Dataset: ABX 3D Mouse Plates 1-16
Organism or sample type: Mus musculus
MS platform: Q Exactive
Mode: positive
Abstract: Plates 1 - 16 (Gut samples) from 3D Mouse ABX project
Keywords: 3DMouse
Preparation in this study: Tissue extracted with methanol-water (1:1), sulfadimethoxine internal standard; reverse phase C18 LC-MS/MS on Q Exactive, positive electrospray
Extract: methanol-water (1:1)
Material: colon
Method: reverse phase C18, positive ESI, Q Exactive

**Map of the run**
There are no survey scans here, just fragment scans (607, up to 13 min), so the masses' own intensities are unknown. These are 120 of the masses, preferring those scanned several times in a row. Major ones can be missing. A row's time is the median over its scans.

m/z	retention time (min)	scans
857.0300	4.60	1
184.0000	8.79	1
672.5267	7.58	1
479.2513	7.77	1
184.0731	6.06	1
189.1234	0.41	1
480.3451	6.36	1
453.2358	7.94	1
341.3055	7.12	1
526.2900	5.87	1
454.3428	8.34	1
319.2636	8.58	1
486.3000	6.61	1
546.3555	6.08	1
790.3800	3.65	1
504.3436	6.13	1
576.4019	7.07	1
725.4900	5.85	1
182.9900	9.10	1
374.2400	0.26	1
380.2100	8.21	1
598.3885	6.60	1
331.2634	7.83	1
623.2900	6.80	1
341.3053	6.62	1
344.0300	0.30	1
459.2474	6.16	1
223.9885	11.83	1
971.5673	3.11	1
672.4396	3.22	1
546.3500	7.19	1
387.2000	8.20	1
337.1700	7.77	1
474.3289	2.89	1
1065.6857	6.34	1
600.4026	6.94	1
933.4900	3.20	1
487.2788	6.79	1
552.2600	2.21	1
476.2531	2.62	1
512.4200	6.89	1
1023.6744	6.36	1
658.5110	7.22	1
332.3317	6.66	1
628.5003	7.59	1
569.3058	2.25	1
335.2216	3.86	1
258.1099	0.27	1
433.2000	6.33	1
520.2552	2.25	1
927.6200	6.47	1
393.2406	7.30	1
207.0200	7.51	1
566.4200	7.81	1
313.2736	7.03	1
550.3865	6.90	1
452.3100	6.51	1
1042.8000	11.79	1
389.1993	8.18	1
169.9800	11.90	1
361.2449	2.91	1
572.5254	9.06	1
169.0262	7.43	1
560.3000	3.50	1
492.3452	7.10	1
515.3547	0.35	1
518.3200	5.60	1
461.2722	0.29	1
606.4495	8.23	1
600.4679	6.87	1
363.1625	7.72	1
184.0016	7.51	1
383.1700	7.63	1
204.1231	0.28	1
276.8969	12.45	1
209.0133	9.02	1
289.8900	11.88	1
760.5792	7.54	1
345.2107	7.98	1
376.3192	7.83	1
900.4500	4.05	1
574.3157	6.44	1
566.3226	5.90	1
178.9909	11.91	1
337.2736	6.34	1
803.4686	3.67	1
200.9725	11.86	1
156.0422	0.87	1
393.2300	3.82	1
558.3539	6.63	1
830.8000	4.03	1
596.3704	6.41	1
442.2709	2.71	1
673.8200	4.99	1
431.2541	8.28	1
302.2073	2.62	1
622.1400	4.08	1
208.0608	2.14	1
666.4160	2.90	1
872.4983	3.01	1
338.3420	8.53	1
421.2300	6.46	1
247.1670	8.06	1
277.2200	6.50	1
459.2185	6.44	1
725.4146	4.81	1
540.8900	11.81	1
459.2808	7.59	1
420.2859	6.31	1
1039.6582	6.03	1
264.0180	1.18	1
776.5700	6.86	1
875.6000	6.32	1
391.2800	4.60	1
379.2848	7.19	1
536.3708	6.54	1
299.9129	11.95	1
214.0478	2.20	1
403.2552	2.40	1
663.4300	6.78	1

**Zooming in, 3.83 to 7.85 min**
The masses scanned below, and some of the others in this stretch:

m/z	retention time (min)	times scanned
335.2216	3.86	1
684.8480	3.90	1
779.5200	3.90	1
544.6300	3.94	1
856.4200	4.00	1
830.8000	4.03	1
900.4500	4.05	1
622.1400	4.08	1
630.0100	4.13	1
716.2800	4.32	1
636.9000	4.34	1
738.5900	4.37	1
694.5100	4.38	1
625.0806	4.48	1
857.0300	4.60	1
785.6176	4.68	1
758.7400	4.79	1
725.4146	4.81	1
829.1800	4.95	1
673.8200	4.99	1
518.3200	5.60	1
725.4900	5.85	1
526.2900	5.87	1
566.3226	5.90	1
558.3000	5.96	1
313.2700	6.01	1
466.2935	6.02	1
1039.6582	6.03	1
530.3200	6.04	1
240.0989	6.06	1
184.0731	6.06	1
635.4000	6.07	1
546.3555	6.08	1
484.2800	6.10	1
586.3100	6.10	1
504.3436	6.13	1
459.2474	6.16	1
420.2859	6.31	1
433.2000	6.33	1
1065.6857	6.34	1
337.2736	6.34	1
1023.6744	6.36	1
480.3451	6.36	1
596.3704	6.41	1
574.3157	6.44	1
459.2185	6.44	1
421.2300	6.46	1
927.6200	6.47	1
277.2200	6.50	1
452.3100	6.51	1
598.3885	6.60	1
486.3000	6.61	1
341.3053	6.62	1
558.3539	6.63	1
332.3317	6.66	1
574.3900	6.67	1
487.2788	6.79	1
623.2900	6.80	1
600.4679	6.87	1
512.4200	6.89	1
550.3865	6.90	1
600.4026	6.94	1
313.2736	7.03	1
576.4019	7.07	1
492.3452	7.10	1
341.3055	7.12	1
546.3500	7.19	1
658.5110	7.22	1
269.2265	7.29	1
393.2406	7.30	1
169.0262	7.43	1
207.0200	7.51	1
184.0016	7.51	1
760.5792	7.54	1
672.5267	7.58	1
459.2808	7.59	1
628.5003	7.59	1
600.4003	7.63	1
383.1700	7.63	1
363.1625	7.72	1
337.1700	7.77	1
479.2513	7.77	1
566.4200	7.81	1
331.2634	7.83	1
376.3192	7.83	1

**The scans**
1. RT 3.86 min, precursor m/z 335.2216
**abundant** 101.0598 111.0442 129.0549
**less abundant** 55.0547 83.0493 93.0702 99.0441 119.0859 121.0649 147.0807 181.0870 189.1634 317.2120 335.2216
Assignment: The ion is C20H31O4+. (p = 1.00).
Peak assignments: 55.0547 C4H7+ | 83.0493 C5H7O+ | 93.0702 C7H9+ | 99.0441 C5H7O2+ | 101.0598 C5H9O2+ | 111.0442 C6H7O2+ | 119.0859 C9H11+ | 121.0649 C8H9O+ | 129.0549 C6H9O3+ | 147.0807 C10H11O+ | 181.0870 C10H13O3+ | 189.1634 C14H21+ | 317.2120 C20H29O3+ | 335.2216 precursor
Ranked candidates: PGI2, CCCCCC(O)C=CC1C(O)CC2OC(=CCCCC(=O)O)CC21 as [M+H-H2O]+: 25% | 6-keto-PGF1a, CCCCCC(O)C=CC1C(O)CC(O)C1CC(=O)CCCCC(=O)O as [M+H-2H2O]+: 8% | something else: 67%

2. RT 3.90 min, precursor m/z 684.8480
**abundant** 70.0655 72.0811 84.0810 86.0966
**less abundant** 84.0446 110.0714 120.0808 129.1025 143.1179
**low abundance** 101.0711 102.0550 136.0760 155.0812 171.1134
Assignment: Low-mass fragments fit 171.1134 C8H15N2O2+, 143.1179 C7H15N2O+, 136.0760 C8H10NO+, 129.1025 C6H13N2O+, 120.0808 C8H10N+, 110.0714 C5H8N3+, 102.0550 C4H8NO2+, 101.0711 C4H9N2O+, 86.0966 C5H12N+, 84.0810 C5H10N+, 84.0446 C4H6NO+, 72.0811 C4H10N+, 70.0655 C4H8N+. Often a marker: 120.0808 (phenylalanine immonium), 110.0714 (histidine immonium), 86.0966 (leucine or isoleucine immonium); isomers are possible. No confident formula. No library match.

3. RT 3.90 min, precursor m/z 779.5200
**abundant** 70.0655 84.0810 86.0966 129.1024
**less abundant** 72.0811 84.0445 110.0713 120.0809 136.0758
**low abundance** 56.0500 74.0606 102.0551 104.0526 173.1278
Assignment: Low-mass fragments fit 136.0758 C8H10NO+, 129.1024 C6H13N2O+, 120.0809 C8H10N+, 110.0713 C5H8N3+, 102.0551 C4H8NO2+, 86.0966 C5H12N+, 84.0810 C5H10N+, 84.0445 C4H6NO+, 74.0606 C3H8NO+, 72.0811 C4H10N+, 70.0655 C4H8N+, 56.0500 C3H6N+. Often a marker: 136.0758 (tyrosine immonium), 120.0809 (phenylalanine immonium), 110.0713 (histidine immonium); isomers are possible. No confident formula. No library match.

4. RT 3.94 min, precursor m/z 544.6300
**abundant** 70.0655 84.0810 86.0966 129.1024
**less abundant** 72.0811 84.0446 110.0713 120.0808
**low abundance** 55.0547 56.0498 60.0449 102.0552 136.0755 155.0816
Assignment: Low-mass fragments fit 155.0816 C7H11N2O2+, 136.0755 C8H10NO+, 129.1024 C6H13N2O+, 120.0808 C8H10N+, 110.0713 C5H8N3+, 86.0966 C5H12N+, 84.0810 C5H10N+, 84.0446 C4H6NO+, 72.0811 C4H10N+, 70.0655 C4H8N+, 60.0449 C2H6NO+. Often a marker: 120.0808 (phenylalanine immonium), 110.0713 (histidine immonium), 86.0966 (leucine or isoleucine immonium); isomers are possible. No confident formula. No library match.

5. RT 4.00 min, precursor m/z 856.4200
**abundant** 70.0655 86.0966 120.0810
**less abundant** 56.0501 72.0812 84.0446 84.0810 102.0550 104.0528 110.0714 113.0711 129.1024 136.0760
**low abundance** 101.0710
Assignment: Best ion formula, uncertain: C43H59N7NaO10+. This ion alone may not settle the call. (p = 0.70).
Peak assignments: 56.0501 C3H6N+ | 70.0655 C4H8N+ | 72.0812 C4H10N+ | 84.0446 C4H6NO+ | 84.0810 C5H10N+ | 86.0966 C5H12N+ | 101.0710 C4H9N2O+ | 102.0550 C4H8NO2+ | 110.0714 C5H8N3+ | 113.0711 C5H9N2O+ | 120.0810 C8H10N+ | 129.1024 C6H13N2O+ | 136.0760 C8H10NO+

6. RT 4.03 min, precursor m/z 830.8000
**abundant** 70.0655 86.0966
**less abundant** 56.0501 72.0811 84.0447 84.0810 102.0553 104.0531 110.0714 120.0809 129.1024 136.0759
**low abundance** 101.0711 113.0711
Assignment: Low-mass fragments fit 136.0759 C8H10NO+, 129.1024 C6H13N2O+, 120.0809 C8H10N+, 113.0711 C5H9N2O+, 110.0714 C5H8N3+, 102.0553 C4H8NO2+, 101.0711 C4H9N2O+, 86.0966 C5H12N+, 84.0810 C5H10N+, 84.0447 C4H6NO+, 72.0811 C4H10N+, 70.0655 C4H8N+, 56.0501 C3H6N+. Often a marker: 136.0759 (tyrosine immonium), 120.0809 (phenylalanine immonium), 110.0714 (histidine immonium); isomers are possible. No confident formula. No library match.

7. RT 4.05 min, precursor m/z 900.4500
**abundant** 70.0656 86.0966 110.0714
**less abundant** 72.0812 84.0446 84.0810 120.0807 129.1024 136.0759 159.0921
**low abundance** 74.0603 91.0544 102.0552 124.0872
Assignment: The ion is C47H62N7O11+. (p = 0.91).
Peak assignments: 70.0656 C4H8N+ | 72.0812 C4H10N+ | 74.0603 C3H8NO+ | 84.0446 C4H6NO+ | 84.0810 C5H10N+ | 86.0966 C5H12N+ | 91.0544 C7H7+ | 102.0552 C4H8NO2+ | 110.0714 C5H8N3+ | 120.0807 C8H10N+ | 124.0872 C6H10N3+ | 129.1024 C6H13N2O+ | 136.0759 C8H10NO+ | 159.0921 C10H11N2+

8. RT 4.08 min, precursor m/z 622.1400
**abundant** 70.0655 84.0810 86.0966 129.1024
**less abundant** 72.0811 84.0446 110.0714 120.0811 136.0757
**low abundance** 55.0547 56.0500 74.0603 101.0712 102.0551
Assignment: Low-mass fragments fit 136.0757 C8H10NO+, 129.1024 C6H13N2O+, 120.0811 C8H10N+, 110.0714 C5H8N3+, 102.0551 C4H8NO2+, 101.0712 C4H9N2O+, 86.0966 C5H12N+, 84.0810 C5H10N+, 84.0446 C4H6NO+, 74.0603 C3H8NO+, 72.0811 C4H10N+, 70.0655 C4H8N+, 56.0500 C3H6N+, 55.0547 C4H7+. Often a marker: 136.0757 (tyrosine immonium), 120.0811 (phenylalanine immonium), 110.0714 (histidine immonium); isomers are possible. No confident formula. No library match.

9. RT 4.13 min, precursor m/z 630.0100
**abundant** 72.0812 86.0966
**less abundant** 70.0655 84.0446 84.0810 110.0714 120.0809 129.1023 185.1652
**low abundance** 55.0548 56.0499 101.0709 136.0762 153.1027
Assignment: Low-mass fragments fit 153.1027 C8H13N2O+, 136.0762 C8H10NO+, 129.1023 C6H13N2O+, 120.0809 C8H10N+, 110.0714 C5H8N3+, 101.0709 C4H9N2O+, 86.0966 C5H12N+, 84.0810 C5H10N+, 84.0446 C4H6NO+, 72.0812 C4H10N+, 70.0655 C4H8N+, 56.0499 C3H6N+, 55.0548 C4H7+. Often a marker: 120.0809 (phenylalanine immonium), 110.0714 (histidine immonium), 86.0966 (leucine or isoleucine immonium); isomers are possible. No confident formula. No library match.

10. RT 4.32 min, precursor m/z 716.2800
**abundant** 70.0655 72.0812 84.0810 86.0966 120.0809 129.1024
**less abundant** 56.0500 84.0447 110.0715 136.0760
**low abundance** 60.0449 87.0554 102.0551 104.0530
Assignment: Low-mass fragments fit 136.0760 C8H10NO+, 129.1024 C6H13N2O+, 120.0809 C8H10N+, 110.0715 C5H8N3+, 102.0551 C4H8NO2+, 87.0554 C3H7N2O+, 86.0966 C5H12N+, 84.0810 C5H10N+, 84.0447 C4H6NO+, 72.0812 C4H10N+, 70.0655 C4H8N+, 60.0449 C2H6NO+, 56.0500 C3H6N+. Often a marker: 136.0760 (tyrosine immonium), 120.0809 (phenylalanine immonium), 110.0715 (histidine immonium); isomers are possible. Candidate ion formulas, none certain: C36H43N3NaO11+ 0.08. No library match.

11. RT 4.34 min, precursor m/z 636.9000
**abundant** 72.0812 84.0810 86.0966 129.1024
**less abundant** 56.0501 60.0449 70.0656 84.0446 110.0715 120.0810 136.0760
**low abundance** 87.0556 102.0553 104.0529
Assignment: Low-mass fragments fit 136.0760 C8H10NO+, 129.1024 C6H13N2O+, 120.0810 C8H10N+, 110.0715 C5H8N3+, 102.0553 C4H8NO2+, 87.0556 C3H7N2O+, 86.0966 C5H12N+, 84.0810 C5H10N+, 84.0446 C4H6NO+, 72.0812 C4H10N+, 70.0656 C4H8N+, 60.0449 C2H6NO+, 56.0501 C3H6N+. Often a marker: 136.0760 (tyrosine immonium), 120.0810 (phenylalanine immonium), 110.0715 (histidine immonium); isomers are possible. No confident formula. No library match.

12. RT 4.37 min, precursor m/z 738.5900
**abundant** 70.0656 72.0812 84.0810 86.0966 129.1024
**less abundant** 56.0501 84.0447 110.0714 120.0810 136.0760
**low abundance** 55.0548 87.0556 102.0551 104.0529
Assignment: Low-mass fragments fit 136.0760 C8H10NO+, 129.1024 C6H13N2O+, 120.0810 C8H10N+, 110.0714 C5H8N3+, 102.0551 C4H8NO2+, 87.0556 C3H7N2O+, 86.0966 C5H12N+, 84.0810 C5H10N+, 84.0447 C4H6NO+, 72.0812 C4H10N+, 70.0656 C4H8N+, 56.0501 C3H6N+, 55.0548 C4H7+. Often a marker: 136.0760 (tyrosine immonium), 120.0810 (phenylalanine immonium), 110.0714 (histidine immonium); isomers are possible. Candidate ion formulas, none certain: C44H76N5O4+ 0.16. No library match.

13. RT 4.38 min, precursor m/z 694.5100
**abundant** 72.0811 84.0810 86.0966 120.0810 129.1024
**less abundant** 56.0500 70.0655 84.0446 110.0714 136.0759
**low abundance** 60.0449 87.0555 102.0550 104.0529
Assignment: Low-mass fragments fit 136.0759 C8H10NO+, 129.1024 C6H13N2O+, 120.0810 C8H10N+, 110.0714 C5H8N3+, 102.0550 C4H8NO2+, 87.0555 C3H7N2O+, 86.0966 C5H12N+, 84.0810 C5H10N+, 84.0446 C4H6NO+, 72.0811 C4H10N+, 70.0655 C4H8N+, 60.0449 C2H6NO+, 56.0500 C3H6N+. Often a marker: 136.0759 (tyrosine immonium), 120.0810 (phenylalanine immonium), 110.0714 (histidine immonium); isomers are possible. Candidate ion formulas, none certain: C37H68N5O7+ 0.15. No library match.

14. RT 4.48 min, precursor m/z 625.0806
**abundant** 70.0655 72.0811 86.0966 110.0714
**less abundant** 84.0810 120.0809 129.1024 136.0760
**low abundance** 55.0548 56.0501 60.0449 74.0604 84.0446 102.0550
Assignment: Low-mass fragments fit 136.0760 C8H10NO+, 129.1024 C6H13N2O+, 120.0809 C8H10N+, 110.0714 C5H8N3+, 102.0550 C4H8NO2+, 86.0966 C5H12N+, 84.0810 C5H10N+, 84.0446 C4H6NO+, 74.0604 C3H8NO+, 72.0811 C4H10N+, 70.0655 C4H8N+, 60.0449 C2H6NO+, 56.0501 C3H6N+, 55.0548 C4H7+. Often a marker: 136.0760 (tyrosine immonium), 120.0809 (phenylalanine immonium), 110.0714 (histidine immonium); isomers are possible. No confident formula. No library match.

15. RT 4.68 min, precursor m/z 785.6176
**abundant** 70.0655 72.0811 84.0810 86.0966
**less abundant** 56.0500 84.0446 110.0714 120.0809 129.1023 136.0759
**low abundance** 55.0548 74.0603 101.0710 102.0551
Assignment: Low-mass fragments fit 136.0759 C8H10NO+, 129.1023 C6H13N2O+, 120.0809 C8H10N+, 110.0714 C5H8N3+, 102.0551 C4H8NO2+, 101.0710 C4H9N2O+, 86.0966 C5H12N+, 84.0810 C5H10N+, 84.0446 C4H6NO+, 74.0603 C3H8NO+, 72.0811 C4H10N+, 70.0655 C4H8N+, 56.0500 C3H6N+, 55.0548 C4H7+. Often a marker: 136.0759 (tyrosine immonium), 120.0809 (phenylalanine immonium), 110.0714 (histidine immonium); isomers are possible. No confident formula. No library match.

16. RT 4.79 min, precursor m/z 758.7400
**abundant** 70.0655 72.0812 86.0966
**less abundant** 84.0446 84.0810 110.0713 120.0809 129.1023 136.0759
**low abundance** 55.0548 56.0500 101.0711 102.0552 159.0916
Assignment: Low-mass fragments fit 136.0759 C8H10NO+, 120.0809 C8H10N+, 102.0552 C4H8NO2+, 86.0966 C5H12N+, 84.0810 C5H10N+, 84.0446 C4H6NO+, 72.0812 C4H10N+, 70.0655 C4H8N+, 56.0500 C3H6N+, 55.0548 C4H7+. Often a marker: 136.0759 (tyrosine immonium), 120.0809 (phenylalanine immonium), 86.0966 (leucine or isoleucine immonium); isomers are possible. Candidate ion formulas, none certain: C50H96NO3+ 0.68. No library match.

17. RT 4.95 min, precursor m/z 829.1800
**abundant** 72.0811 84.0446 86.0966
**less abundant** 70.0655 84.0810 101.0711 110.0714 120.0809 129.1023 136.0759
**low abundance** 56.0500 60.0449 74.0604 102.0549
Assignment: Low-mass fragments fit 136.0759 C8H10NO+, 129.1023 C6H13N2O+, 120.0809 C8H10N+, 110.0714 C5H8N3+, 102.0549 C4H8NO2+, 101.0711 C4H9N2O+, 86.0966 C5H12N+, 84.0810 C5H10N+, 84.0446 C4H6NO+, 74.0604 C3H8NO+, 72.0811 C4H10N+, 70.0655 C4H8N+, 60.0449 C2H6NO+, 56.0500 C3H6N+. Often a marker: 136.0759 (tyrosine immonium), 120.0809 (phenylalanine immonium), 110.0714 (histidine immonium); isomers are possible. No confident formula. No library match.

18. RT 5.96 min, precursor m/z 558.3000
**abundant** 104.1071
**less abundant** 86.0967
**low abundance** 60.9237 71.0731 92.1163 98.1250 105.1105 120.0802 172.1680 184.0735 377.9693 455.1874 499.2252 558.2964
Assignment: Low-mass fragments fit 104.1071 C5H14NO+, 86.0967 C5H12N+. Often a marker: 104.1071 (choline); isomers are possible. Candidate ion formulas, none certain: C30H44N3O5S+ 0.09. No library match.

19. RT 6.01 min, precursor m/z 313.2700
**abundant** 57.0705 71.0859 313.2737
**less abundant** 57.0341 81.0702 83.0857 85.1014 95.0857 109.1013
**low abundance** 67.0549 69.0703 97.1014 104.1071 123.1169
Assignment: Low-mass fragments fit 109.1013 C8H13+, 104.1071 C5H14NO+, 97.1014 C7H13+, 95.0857 C7H11+, 85.1014 C6H13+, 83.0857 C6H11+, 81.0702 C6H9+, 71.0859 C5H11+, 69.0703 C5H9+, 67.0549 C5H7+, 57.0705 C4H9+, 57.0341 C3H5O+. No confident formula. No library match.

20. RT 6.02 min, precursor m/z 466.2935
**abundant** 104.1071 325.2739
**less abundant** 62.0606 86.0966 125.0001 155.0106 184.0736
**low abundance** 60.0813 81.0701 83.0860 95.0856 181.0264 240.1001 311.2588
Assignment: The ion is C22H45NO7P+. (p = 1.00).
Peak assignments: 60.0813 C3H10N+ | 62.0606 C2H8NO+ | 81.0701 C6H9+ | 83.0860 C6H11+ | 86.0966 C5H12N+ | 95.0856 C7H11+ | 104.1071 C5H14NO+ | 125.0001 C2H6O4P+ | 155.0106 C3H8O5P+ | 181.0264 C5H10O5P+ | 184.0736 C5H15NO4P+ | 240.1001 C8H19NO5P+ | 311.2588 C19H35O3+ | 325.2739 C20H37O3+

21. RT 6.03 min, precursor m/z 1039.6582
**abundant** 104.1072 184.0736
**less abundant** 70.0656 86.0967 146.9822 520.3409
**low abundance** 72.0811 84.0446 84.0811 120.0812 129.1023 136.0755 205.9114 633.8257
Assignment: Low-mass fragments fit 136.0755 C8H10NO+, 129.1023 C6H13N2O+, 120.0812 C8H10N+, 104.1072 C5H14NO+, 86.0967 C5H12N+, 84.0811 C5H10N+, 84.0446 C4H6NO+, 72.0811 C4H10N+, 70.0656 C4H8N+. Often a marker: 104.1072 (choline), 70.0656 (proline immonium); isomers are possible. No confident formula. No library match.

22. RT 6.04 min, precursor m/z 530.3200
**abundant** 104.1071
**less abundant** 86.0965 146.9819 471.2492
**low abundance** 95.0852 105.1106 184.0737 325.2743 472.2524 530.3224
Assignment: A weak lead: LPC 17:1, C25H50NO7P, [M+Na]+. (p = 0.66).
Peak assignments: 86.0965 C5H12N+ | 104.1071 C5H14NO+ | 146.9819 C2H5NaO4P+ | 325.2743 C20H37O3+ | 471.2492 C22H41NaO7P+ | 530.3224 precursor

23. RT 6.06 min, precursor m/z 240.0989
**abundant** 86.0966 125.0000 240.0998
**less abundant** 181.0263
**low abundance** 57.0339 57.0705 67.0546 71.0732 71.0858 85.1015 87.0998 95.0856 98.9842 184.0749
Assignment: [M]+ of C8H19NO5P; a weak lead is C[N+](C)(C)CCOP(=O)(O)OCCC=O or something close to it. (p = 0.50).
Peak assignments: 57.0705 C4H9+ | 71.0858 C5H11+ | 86.0966 C5H12N+ | 95.0856 C7H11+ | 98.9842 H4O4P+ | 125.0000 C2H6O4P+ | 181.0263 C5H10O5P+ | 240.0998 precursor

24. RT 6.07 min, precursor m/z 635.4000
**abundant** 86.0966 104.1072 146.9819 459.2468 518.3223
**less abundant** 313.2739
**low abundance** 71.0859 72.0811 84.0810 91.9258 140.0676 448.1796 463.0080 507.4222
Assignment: Low-mass fragments fit 104.1072 C5H14NO+, 86.0966 C5H12N+, 84.0810 C5H10N+, 72.0811 C4H10N+, 71.0859 C5H11+. Often a marker: 104.1072 (choline), 86.0966 (leucine or isoleucine immonium); isomers are possible. No confident formula. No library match.

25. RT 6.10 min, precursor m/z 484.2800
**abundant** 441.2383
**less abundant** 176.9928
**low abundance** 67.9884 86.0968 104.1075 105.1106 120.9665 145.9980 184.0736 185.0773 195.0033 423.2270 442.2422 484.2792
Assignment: A weak lead: LPE O-18:3, C23H44NO6P, [M+Na]+. (p = 0.64).
Peak assignments: 104.1075 C5H14NO+ | 145.9980 C2H6NNaO3P+ | 176.9928 C3H7NaO5P+ | 423.2270 C21H37NaO5P+ | 441.2383 C21H39NaO6P+ | 484.2792 precursor

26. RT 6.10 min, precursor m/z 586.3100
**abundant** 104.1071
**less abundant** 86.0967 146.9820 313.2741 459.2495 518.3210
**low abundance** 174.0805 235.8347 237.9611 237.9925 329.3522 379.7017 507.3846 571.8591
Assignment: Low-mass fragments fit 104.1071 C5H14NO+, 86.0967 C5H12N+. Often a marker: 104.1071 (choline), 86.0967 (leucine or isoleucine immonium); isomers are possible. No confident formula. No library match.

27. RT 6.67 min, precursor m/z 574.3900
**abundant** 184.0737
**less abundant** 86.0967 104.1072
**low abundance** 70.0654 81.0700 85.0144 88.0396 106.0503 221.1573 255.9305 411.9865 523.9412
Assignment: C30H57NO7P+; most likely C30H56NO7P as [M+H]+. No structure assigned. (p = 0.93).
Peak assignments: 70.0654 C4H8N+ | 81.0700 C6H9+ | 86.0967 C5H12N+ | 88.0396 C3H6NO2+ | 104.1072 C5H14NO+ | 106.0503 C3H8NO3+ | 184.0737 C5H15NO4P+

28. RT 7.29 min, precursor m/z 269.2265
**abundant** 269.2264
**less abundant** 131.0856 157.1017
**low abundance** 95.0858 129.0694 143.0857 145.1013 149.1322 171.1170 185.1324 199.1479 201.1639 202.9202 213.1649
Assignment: The ion is C20H29+. (p = 1.00).
Peak assignments: 95.0858 C7H11+ | 129.0694 C10H9+ | 131.0856 C10H11+ | 143.0857 C11H11+ | 145.1013 C11H13+ | 149.1322 C11H17+ | 157.1017 C12H13+ | 171.1170 C13H15+ | 185.1324 C14H17+ | 199.1479 C15H19+ | 201.1639 C15H21+ | 213.1649 C16H21+ | 269.2264 precursor

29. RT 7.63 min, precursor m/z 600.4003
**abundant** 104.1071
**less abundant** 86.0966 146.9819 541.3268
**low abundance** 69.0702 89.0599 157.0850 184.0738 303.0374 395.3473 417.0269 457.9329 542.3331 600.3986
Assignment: [M+Na]+ of LPC 22:1, C30H60NO7P. (p = 0.93).
Peak assignments: 86.0966 C5H12N+ | 104.1071 C5H14NO+ | 146.9819 C2H5NaO4P+ | 541.3268 C27H51NaO7P+ | 600.3986 precursor

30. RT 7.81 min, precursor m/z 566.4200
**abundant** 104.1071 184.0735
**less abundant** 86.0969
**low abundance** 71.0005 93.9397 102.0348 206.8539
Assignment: Fragments are those of a lysophosphatidylcholine. Mass fits LPC 21:0, C29H60NO7P, as [M+H]+. Branching and the place of the chain on the backbone are not determined.
Peak assignments: 86.0969 C5H12N+ | 102.0348 C7H4N+ | 104.1071 C5H14NO+ | 184.0735 C5H15NO4P+

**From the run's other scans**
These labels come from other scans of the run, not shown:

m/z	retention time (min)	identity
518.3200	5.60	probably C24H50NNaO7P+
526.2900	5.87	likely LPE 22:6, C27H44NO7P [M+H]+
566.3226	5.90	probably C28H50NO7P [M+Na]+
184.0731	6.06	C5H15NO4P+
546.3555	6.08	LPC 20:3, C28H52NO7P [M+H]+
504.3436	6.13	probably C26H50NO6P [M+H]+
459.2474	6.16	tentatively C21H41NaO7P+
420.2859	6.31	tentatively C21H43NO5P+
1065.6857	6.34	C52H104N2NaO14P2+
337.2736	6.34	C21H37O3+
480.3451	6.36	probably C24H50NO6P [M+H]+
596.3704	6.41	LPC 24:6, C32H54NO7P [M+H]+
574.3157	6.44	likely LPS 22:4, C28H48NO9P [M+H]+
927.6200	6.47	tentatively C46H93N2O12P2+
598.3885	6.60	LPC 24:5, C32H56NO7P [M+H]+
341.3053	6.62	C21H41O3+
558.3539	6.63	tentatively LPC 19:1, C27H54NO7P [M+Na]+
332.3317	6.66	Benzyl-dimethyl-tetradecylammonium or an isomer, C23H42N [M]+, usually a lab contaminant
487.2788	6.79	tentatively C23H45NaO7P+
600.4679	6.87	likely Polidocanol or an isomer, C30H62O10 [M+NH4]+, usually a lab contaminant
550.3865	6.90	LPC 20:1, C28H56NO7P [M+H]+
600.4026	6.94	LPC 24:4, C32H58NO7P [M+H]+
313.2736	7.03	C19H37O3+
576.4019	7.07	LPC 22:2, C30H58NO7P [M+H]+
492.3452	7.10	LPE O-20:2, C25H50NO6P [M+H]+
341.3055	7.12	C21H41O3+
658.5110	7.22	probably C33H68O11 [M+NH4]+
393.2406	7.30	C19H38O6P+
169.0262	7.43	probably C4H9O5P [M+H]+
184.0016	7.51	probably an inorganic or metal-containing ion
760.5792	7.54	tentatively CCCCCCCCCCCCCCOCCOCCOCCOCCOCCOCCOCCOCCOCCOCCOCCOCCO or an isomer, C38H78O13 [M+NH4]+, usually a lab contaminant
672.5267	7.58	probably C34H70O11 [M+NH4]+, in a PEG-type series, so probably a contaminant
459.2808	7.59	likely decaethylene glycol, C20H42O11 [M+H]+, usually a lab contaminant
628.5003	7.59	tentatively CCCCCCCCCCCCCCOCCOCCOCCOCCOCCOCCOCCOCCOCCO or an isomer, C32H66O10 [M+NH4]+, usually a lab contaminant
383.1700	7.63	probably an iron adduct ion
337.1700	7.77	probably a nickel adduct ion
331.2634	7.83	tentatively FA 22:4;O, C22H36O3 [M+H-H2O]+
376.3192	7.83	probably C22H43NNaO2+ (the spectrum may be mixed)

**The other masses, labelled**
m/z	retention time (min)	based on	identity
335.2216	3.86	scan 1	C20H31O4+
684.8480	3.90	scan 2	unknown
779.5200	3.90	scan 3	unknown
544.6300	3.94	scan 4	unknown
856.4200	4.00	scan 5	tentatively C43H59N7NaO10+
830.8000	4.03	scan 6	unknown
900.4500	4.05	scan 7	C47H62N7O11+
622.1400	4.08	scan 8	unknown
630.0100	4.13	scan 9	unknown
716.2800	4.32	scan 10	unknown
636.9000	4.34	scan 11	unknown
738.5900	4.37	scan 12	unknown
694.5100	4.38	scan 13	unknown
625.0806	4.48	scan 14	unknown
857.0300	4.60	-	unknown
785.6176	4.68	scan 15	unknown
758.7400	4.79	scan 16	unknown
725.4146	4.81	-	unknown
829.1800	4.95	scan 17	unknown
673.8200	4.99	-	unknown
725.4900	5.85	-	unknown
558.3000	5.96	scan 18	unknown
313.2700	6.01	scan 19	unknown
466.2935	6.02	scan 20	C22H45NO7P+
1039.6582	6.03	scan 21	unknown
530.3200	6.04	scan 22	tentatively LPC 17:1, C25H50NO7P [M+Na]+, often an added standard
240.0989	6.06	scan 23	tentatively C[N+](C)(C)CCOP(=O)(O)OCCC=O or an isomer, C8H19NO5P [M]+
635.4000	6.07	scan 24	unknown
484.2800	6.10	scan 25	tentatively LPE O-18:3, C23H44NO6P [M+Na]+
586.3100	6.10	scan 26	unknown
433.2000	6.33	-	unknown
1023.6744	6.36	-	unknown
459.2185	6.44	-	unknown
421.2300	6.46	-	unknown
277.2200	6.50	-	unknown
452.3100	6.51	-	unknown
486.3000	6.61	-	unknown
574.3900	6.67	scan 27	probably C30H56NO7P [M+H]+
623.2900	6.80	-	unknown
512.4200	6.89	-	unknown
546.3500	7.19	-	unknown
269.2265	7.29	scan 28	C20H29+
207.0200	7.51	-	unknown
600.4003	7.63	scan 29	LPC 22:1, C30H60NO7P [M+Na]+
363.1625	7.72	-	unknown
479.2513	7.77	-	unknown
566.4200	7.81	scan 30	LPC 21:0, C29H60NO7P [M+H]+